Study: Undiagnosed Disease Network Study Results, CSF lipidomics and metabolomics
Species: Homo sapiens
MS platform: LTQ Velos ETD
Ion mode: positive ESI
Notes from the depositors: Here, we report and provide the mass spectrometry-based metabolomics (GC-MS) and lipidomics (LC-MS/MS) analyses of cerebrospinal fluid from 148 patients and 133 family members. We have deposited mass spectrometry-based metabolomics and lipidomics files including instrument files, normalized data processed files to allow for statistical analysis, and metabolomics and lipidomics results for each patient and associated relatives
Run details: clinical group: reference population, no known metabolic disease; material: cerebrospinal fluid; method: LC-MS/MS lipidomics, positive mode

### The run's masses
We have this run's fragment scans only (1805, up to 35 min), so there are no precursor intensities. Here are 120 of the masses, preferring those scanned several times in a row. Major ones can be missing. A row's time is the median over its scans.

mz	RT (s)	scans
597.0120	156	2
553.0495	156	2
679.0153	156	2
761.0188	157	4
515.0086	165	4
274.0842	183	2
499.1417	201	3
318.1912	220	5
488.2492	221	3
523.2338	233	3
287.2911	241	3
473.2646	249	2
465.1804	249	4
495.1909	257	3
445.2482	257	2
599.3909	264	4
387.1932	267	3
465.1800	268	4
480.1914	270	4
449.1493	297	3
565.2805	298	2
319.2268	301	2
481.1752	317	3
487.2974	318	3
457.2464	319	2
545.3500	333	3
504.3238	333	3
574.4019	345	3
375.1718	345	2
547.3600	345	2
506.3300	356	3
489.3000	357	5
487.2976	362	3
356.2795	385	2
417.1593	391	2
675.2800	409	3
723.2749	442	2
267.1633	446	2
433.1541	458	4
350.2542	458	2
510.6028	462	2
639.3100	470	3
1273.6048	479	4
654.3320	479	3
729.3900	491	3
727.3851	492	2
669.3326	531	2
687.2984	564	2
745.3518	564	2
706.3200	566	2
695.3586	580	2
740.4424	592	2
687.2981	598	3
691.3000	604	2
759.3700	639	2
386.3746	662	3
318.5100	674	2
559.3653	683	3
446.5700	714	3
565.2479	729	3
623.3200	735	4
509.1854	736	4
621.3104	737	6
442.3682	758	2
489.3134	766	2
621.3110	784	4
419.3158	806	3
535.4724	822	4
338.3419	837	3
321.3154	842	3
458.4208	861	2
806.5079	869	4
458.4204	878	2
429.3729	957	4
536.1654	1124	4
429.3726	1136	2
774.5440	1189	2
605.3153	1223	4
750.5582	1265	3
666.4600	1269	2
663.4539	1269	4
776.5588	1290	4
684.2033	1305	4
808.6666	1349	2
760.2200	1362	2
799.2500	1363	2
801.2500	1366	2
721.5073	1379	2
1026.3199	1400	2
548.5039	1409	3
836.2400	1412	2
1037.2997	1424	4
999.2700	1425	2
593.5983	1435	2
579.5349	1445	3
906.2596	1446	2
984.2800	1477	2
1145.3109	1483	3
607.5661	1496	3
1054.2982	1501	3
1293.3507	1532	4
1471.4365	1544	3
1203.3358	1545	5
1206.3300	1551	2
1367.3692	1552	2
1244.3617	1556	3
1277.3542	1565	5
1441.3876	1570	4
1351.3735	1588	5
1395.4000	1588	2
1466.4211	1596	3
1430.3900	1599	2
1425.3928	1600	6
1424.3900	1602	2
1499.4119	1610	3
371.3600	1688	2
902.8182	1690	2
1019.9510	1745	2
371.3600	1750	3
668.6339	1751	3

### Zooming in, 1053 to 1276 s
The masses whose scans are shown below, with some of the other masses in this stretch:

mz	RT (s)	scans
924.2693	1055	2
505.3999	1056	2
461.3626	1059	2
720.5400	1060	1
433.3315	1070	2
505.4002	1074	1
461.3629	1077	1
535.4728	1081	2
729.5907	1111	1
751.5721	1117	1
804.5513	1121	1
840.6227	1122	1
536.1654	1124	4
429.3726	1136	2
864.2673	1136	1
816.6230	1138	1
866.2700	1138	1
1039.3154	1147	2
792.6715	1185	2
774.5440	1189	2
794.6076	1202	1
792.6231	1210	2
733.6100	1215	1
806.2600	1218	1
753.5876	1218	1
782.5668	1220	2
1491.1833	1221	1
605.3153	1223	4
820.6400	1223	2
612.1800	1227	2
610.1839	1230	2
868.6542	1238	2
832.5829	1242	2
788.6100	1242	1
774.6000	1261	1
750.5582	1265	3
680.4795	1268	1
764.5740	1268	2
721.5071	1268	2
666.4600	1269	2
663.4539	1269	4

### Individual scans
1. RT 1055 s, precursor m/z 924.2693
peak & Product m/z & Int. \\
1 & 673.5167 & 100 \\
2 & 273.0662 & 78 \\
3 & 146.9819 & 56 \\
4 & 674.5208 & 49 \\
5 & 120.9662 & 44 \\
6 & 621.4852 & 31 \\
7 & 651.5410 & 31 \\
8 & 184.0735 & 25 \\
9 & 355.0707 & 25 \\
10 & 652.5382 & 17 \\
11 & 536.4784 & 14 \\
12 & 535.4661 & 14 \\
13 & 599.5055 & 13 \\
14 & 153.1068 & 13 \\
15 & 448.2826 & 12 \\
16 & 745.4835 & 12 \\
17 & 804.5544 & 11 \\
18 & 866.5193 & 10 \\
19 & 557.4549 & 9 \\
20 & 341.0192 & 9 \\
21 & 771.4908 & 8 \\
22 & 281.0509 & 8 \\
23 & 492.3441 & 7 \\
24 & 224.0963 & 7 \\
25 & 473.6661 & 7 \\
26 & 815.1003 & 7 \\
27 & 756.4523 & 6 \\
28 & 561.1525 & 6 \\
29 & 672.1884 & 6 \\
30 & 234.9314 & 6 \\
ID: Likely siloxane background ion. This scan alone may not settle the call.

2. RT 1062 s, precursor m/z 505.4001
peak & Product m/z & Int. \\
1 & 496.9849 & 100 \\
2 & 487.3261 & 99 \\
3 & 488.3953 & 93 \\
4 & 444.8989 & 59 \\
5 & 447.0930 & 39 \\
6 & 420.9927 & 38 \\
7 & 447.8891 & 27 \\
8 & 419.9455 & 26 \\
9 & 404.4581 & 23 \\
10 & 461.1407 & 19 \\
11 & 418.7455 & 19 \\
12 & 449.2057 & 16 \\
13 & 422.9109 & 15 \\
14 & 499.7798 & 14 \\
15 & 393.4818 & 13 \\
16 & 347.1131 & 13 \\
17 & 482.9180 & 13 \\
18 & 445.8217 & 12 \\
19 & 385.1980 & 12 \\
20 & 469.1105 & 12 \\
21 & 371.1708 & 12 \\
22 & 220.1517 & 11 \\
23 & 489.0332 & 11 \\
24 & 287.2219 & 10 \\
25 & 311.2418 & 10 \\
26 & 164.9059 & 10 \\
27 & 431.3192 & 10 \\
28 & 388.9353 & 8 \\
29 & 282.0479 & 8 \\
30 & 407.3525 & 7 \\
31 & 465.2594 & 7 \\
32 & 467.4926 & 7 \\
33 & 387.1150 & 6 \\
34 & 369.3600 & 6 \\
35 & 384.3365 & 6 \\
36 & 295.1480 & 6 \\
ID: Tentative composition C30H53N2O4+. This scan alone may not settle the call. Some main peaks are unassigned, so the spectrum may be mixed.

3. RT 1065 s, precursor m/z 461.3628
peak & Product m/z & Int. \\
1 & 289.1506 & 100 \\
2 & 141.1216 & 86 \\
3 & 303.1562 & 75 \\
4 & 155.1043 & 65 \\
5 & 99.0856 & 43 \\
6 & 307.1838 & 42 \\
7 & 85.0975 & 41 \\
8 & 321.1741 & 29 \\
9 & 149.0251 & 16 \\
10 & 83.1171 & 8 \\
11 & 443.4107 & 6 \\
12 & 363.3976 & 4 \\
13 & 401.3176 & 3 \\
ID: The ion is C29H49O4+. This scan alone may not settle the call. Some main peaks are unassigned, so the spectrum may be mixed.

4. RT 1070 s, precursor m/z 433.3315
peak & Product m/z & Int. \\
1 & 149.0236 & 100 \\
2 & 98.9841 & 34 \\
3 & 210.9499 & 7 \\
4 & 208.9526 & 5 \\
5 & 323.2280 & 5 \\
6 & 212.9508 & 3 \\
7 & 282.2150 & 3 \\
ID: Tentative composition C27H45O4+.
Ranked candidates for C27H44O4 [M+H]+: 2-O-decyl 1-O-nonyl benzene-1,2-dicarboxylate, CCCCCCCCCCOC(=O)c1ccccc1C(=O)OCCCCCCCCC (16%); not listed (84%)
Peak formulas, by exact mass: 149.0236 = C8H5O3+

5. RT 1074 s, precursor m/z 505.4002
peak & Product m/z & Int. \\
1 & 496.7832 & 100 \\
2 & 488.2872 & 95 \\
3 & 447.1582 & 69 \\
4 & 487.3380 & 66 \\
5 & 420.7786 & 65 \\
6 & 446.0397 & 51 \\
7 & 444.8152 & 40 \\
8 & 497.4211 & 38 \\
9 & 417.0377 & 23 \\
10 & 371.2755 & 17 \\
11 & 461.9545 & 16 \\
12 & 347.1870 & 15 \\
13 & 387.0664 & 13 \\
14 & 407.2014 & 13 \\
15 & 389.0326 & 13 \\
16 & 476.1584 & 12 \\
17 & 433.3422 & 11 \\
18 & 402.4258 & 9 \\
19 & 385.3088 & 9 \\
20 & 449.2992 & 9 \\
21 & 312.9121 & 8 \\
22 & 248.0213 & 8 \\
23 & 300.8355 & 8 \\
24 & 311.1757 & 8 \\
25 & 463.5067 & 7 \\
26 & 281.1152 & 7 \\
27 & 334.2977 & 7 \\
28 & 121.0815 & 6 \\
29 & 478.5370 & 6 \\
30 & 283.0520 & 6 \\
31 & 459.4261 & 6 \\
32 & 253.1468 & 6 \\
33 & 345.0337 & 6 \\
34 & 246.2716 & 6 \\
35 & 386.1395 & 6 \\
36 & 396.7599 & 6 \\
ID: Tentative composition C30H53N2O4+. This scan alone may not settle the call. Some main peaks are unassigned, so the spectrum may be mixed.

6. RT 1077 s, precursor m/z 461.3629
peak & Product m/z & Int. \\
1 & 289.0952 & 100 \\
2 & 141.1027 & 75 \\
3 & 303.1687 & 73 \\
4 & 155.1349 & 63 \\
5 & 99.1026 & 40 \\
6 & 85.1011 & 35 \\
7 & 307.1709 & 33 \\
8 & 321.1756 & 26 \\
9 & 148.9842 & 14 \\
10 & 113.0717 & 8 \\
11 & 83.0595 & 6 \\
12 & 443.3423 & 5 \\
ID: The ion is C29H49O4+. This scan alone may not settle the call. Some main peaks are unassigned, so the spectrum may be mixed.

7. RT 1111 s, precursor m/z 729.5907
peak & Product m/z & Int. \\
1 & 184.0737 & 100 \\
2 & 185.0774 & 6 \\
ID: [M+H]+ of SM 36:2;O2, C41H81N2O6P.
Peak formulas, by exact mass: 184.0737 = C5H15NO4P+

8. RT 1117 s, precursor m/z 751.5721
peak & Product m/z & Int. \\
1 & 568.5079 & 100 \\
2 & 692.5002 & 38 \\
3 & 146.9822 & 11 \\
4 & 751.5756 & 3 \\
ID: Likely the lipid SM 36:2;O2 (C41H81N2O6P, [M+Na]+).
Peak formulas, by exact mass: 146.9822 = C2H5NaO4P+; 692.5002 = C38H72NNaO6P+ (C3H9N lost); 751.5756 = precursor

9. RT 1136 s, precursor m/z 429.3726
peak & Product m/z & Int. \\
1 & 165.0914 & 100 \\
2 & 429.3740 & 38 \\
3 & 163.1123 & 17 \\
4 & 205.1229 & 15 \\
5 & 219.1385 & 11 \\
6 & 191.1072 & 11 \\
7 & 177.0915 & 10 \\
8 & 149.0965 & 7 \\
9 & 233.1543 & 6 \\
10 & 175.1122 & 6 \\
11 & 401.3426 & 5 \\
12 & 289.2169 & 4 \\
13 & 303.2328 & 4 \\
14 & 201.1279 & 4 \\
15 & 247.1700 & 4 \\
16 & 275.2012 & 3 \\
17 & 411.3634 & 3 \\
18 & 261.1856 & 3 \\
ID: The ion is C29H49O2+. Class: Prenol lipids.
Peak formulas, by exact mass: 149.0965 = C10H13O+; 163.1123 = C11H15O+; 165.0914 = C10H13O2+; 175.1122 = C12H15O+; 177.0915 = C11H13O2+; 191.1072 = C12H15O2+; 205.1229 = C13H17O2+; 219.1385 = C14H19O2+; 233.1543 = C15H21O2+ (C14H28 lost); 289.2169 = C19H29O2+ (C10H20 lost); 303.2328 = C20H31O2+ (C9H18 lost); 401.3426 = C27H45O2+ (C2H4 lost); 429.3740 = precursor

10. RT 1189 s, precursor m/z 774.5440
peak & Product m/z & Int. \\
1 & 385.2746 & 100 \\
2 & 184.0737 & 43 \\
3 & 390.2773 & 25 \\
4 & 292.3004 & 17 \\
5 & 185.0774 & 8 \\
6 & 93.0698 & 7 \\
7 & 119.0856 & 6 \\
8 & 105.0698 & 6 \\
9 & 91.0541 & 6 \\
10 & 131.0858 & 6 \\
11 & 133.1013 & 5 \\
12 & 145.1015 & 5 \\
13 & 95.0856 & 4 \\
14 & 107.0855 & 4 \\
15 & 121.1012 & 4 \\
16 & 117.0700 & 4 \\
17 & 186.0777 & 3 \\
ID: The ion is C45H77NO7P+. Class: Glycerophospholipids.
Peak formulas, by exact mass: 91.0541 = C7H7+; 93.0698 = C7H9+; 95.0856 = C7H11+; 105.0698 = C8H9+; 107.0855 = C8H11+; 119.0856 = C9H11+; 121.1012 = C9H13+; 131.0858 = C10H11+; 133.1013 = C10H13+; 145.1015 = C11H13+; 184.0737 = C5H15NO4P+; 292.3004 = C20H38N+

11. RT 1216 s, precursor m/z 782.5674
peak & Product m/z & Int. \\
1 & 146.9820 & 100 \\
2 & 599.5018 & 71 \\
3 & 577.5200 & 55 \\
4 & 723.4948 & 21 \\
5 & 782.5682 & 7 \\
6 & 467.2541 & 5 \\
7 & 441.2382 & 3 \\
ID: [M+Na]+ of PC 34:1, C42H82NO8P.
Peak formulas, by exact mass: 146.9820 = C2H5NaO4P+; 467.2541 = C23H41NaO6P+; 723.4948 = C39H73NaO8P+ (C3H9N lost); 782.5682 = precursor

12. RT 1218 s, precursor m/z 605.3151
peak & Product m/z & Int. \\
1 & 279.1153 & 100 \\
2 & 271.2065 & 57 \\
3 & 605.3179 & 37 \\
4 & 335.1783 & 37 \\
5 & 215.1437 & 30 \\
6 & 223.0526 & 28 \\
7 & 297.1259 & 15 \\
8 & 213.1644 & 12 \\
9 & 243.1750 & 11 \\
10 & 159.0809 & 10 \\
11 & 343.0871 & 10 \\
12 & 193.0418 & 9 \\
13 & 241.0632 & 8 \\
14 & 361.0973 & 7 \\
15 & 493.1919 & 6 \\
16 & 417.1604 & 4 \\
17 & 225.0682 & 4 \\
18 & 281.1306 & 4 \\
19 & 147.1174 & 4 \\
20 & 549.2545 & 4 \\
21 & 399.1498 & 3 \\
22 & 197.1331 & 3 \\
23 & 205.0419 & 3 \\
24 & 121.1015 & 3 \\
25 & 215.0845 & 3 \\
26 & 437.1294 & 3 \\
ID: Neutral formula C33H50O6P2 ([M+H]+); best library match Bis (2,4-di-tert-butylphenyl) pentaerythritol diphosphite, SMILES CC(C)(C)c1ccc(OP2OCC3(CO2)COP(Oc2ccc(C(C)(C)C)cc2C(C)(C)C)OC3)c(C(C)(C)C)c1. Isomers are not excluded.
Peak formulas, by exact mass: 159.0809 = C11H11O+; 213.1644 = C16H21+; 215.1437 = C15H19O+; 223.0526 = C11H12O3P+; 243.1750 = C17H23O+; 271.2065 = C19H27O+; 335.1783 = C19H28O3P+; 605.3179 = precursor

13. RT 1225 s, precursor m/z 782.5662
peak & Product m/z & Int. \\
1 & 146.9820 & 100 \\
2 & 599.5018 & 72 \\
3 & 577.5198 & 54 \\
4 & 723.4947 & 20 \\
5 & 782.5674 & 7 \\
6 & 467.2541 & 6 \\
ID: The ion is C42H82NNaO8P+. Class: Glycerophospholipids.
Peak formulas, by exact mass: 146.9820 = C2H5NaO4P+; 467.2541 = C23H41NaO6P+; 723.4947 = C39H73NaO8P+ (C3H9N lost); 782.5674 = precursor

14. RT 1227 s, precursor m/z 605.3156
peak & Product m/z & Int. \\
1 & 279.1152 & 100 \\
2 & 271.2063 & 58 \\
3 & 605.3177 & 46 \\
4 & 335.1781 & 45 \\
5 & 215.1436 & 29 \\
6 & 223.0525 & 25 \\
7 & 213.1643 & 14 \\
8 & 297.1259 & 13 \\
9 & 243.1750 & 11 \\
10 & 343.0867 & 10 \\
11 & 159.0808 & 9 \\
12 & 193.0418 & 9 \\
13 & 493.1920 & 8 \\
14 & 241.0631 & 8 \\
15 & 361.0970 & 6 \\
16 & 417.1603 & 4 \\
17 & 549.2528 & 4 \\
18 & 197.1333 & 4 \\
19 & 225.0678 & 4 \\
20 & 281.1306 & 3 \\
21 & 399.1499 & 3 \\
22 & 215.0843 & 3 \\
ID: Neutral formula C33H50O6P2 ([M+H]+); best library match Bis (2,4-di-tert-butylphenyl) pentaerythritol diphosphite, SMILES C(C)(C)(C)c1ccc(OP2OCC3(CO2)COP(Oc2ccc(C(C)(C)C)cc2C(C)(C)C)OC3)c(C(C)(C)C)c1. Isomers are not excluded.
Peak formulas, by exact mass: 159.0808 = C11H11O+; 213.1643 = C16H21+; 215.1436 = C15H19O+; 223.0525 = C11H12O3P+; 243.1750 = C17H23O+; 271.2063 = C19H27O+; 335.1781 = C19H28O3P+; 605.3177 = precursor

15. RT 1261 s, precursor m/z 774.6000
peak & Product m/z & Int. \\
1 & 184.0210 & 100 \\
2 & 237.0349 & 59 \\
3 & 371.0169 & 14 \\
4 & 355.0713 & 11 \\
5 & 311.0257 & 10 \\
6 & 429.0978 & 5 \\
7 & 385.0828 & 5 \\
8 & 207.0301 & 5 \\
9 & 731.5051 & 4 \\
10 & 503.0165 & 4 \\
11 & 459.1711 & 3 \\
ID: Tentative composition C43H85NO8P+.

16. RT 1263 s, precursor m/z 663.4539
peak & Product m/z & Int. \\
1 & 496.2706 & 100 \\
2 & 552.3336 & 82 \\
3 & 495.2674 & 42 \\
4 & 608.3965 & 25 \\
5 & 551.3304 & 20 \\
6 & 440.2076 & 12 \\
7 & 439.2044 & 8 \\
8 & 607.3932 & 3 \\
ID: Formula C42H63O4P, ion [M+H]+. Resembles Tris(2,4-di-tert-butylphenyl)phosphate (C(C)(C)(C)c1ccc(OP(=O)(Oc2ccc(C(C)(C)C)cc2C(C)(C)C)Oc2ccc(C(C)(C)C)cc2C(C)(C)C)c(C(C)(C)C)c1) but not peak for peak; possibly an isomer. Class: Organic phosphoric acids and derivatives.
Peak formulas, by exact mass: 439.2044 = C26H32O4P+; 495.2674 = C30H40O4P+ (C12H24 lost); 551.3304 = C34H48O4P+ (C8H16 lost); 607.3932 = C38H56O4P+ (C4H8 lost)

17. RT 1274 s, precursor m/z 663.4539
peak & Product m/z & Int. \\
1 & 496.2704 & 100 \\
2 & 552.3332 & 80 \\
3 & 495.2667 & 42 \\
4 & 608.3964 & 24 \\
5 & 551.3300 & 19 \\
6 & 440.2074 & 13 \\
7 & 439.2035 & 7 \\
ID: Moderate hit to Tris(2,4-di-tert-butylphenyl)phosphate, CC(C)(C)c1ccc(OP(=O)(Oc2ccc(C(C)(C)C)cc2C(C)(C)C)Oc2ccc(C(C)(C)C)cc2C(C)(C)C)c(C(C)(C)C)c1; C42H63O4P as [M+H]+. The formula is firmer than the structure. (Organic phosphoric acids and derivatives).
Peak formulas, by exact mass: 439.2035 = C26H32O4P+; 495.2667 = C30H40O4P+ (C12H24 lost); 551.3300 = C34H48O4P+ (C8H16 lost)

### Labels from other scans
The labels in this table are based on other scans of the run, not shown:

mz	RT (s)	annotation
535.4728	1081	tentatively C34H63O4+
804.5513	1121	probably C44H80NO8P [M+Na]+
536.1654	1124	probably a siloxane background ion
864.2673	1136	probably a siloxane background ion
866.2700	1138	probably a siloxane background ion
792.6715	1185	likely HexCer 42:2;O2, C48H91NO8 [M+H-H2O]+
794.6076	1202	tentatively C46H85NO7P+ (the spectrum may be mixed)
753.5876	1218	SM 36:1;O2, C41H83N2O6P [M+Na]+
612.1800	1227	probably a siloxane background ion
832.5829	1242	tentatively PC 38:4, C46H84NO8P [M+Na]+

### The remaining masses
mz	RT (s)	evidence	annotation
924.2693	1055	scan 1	probably a siloxane background ion
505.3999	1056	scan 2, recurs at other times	tentatively C30H53N2O4+ (the spectrum may be mixed) (perhaps background, or a peak's tail)
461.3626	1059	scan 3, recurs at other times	probably C29H49O4+ (the spectrum may be mixed) (perhaps background, or a peak's tail)
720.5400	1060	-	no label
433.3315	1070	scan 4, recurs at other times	tentatively C27H45O4+ (perhaps background, or a peak's tail)
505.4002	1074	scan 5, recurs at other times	tentatively C30H53N2O4+ (the spectrum may be mixed) (perhaps background, or a peak's tail)
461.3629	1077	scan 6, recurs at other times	probably C29H49O4+ (the spectrum may be mixed) (perhaps background, or a peak's tail)
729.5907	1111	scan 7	SM 36:2;O2, C41H81N2O6P [M+H]+
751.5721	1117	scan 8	likely SM 36:2;O2, C41H81N2O6P [M+Na]+
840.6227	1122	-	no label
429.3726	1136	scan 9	C29H49O2+
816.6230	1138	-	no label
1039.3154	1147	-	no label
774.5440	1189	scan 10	C45H77NO7P+
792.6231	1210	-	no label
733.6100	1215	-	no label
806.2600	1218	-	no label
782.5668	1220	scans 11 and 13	PC 34:1, C42H82NO8P [M+Na]+
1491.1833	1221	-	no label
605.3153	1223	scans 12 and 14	putatively Bis (2,4-di-tert-butylphenyl) pentaerythritol diphosphite, C33H50O6P2 [M+H]+, usually a lab contaminant
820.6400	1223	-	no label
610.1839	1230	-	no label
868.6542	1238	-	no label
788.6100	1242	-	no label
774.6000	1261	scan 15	tentatively C43H85NO8P+
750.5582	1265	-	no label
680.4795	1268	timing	probably [M+NH4]+ of the molecule that gives 663.4539 (tentatively Tris(2,4-di-tert-butylphenyl)phosphate or an isomer), usually a lab contaminant
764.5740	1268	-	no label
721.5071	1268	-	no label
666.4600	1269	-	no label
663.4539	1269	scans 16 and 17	tentatively Tris(2,4-di-tert-butylphenyl)phosphate or an isomer, C42H63O4P [M+H]+, usually a lab contaminant

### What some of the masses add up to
- At 1269 s, 2 masses probably come from one molecule, tentatively Tris(2,4-di-tert-butylphenyl)phosphate or an isomer (C42H63O4P), usually a lab contaminant: 663.4539 [M+H]+ and 680.4795 [M+NH4]+.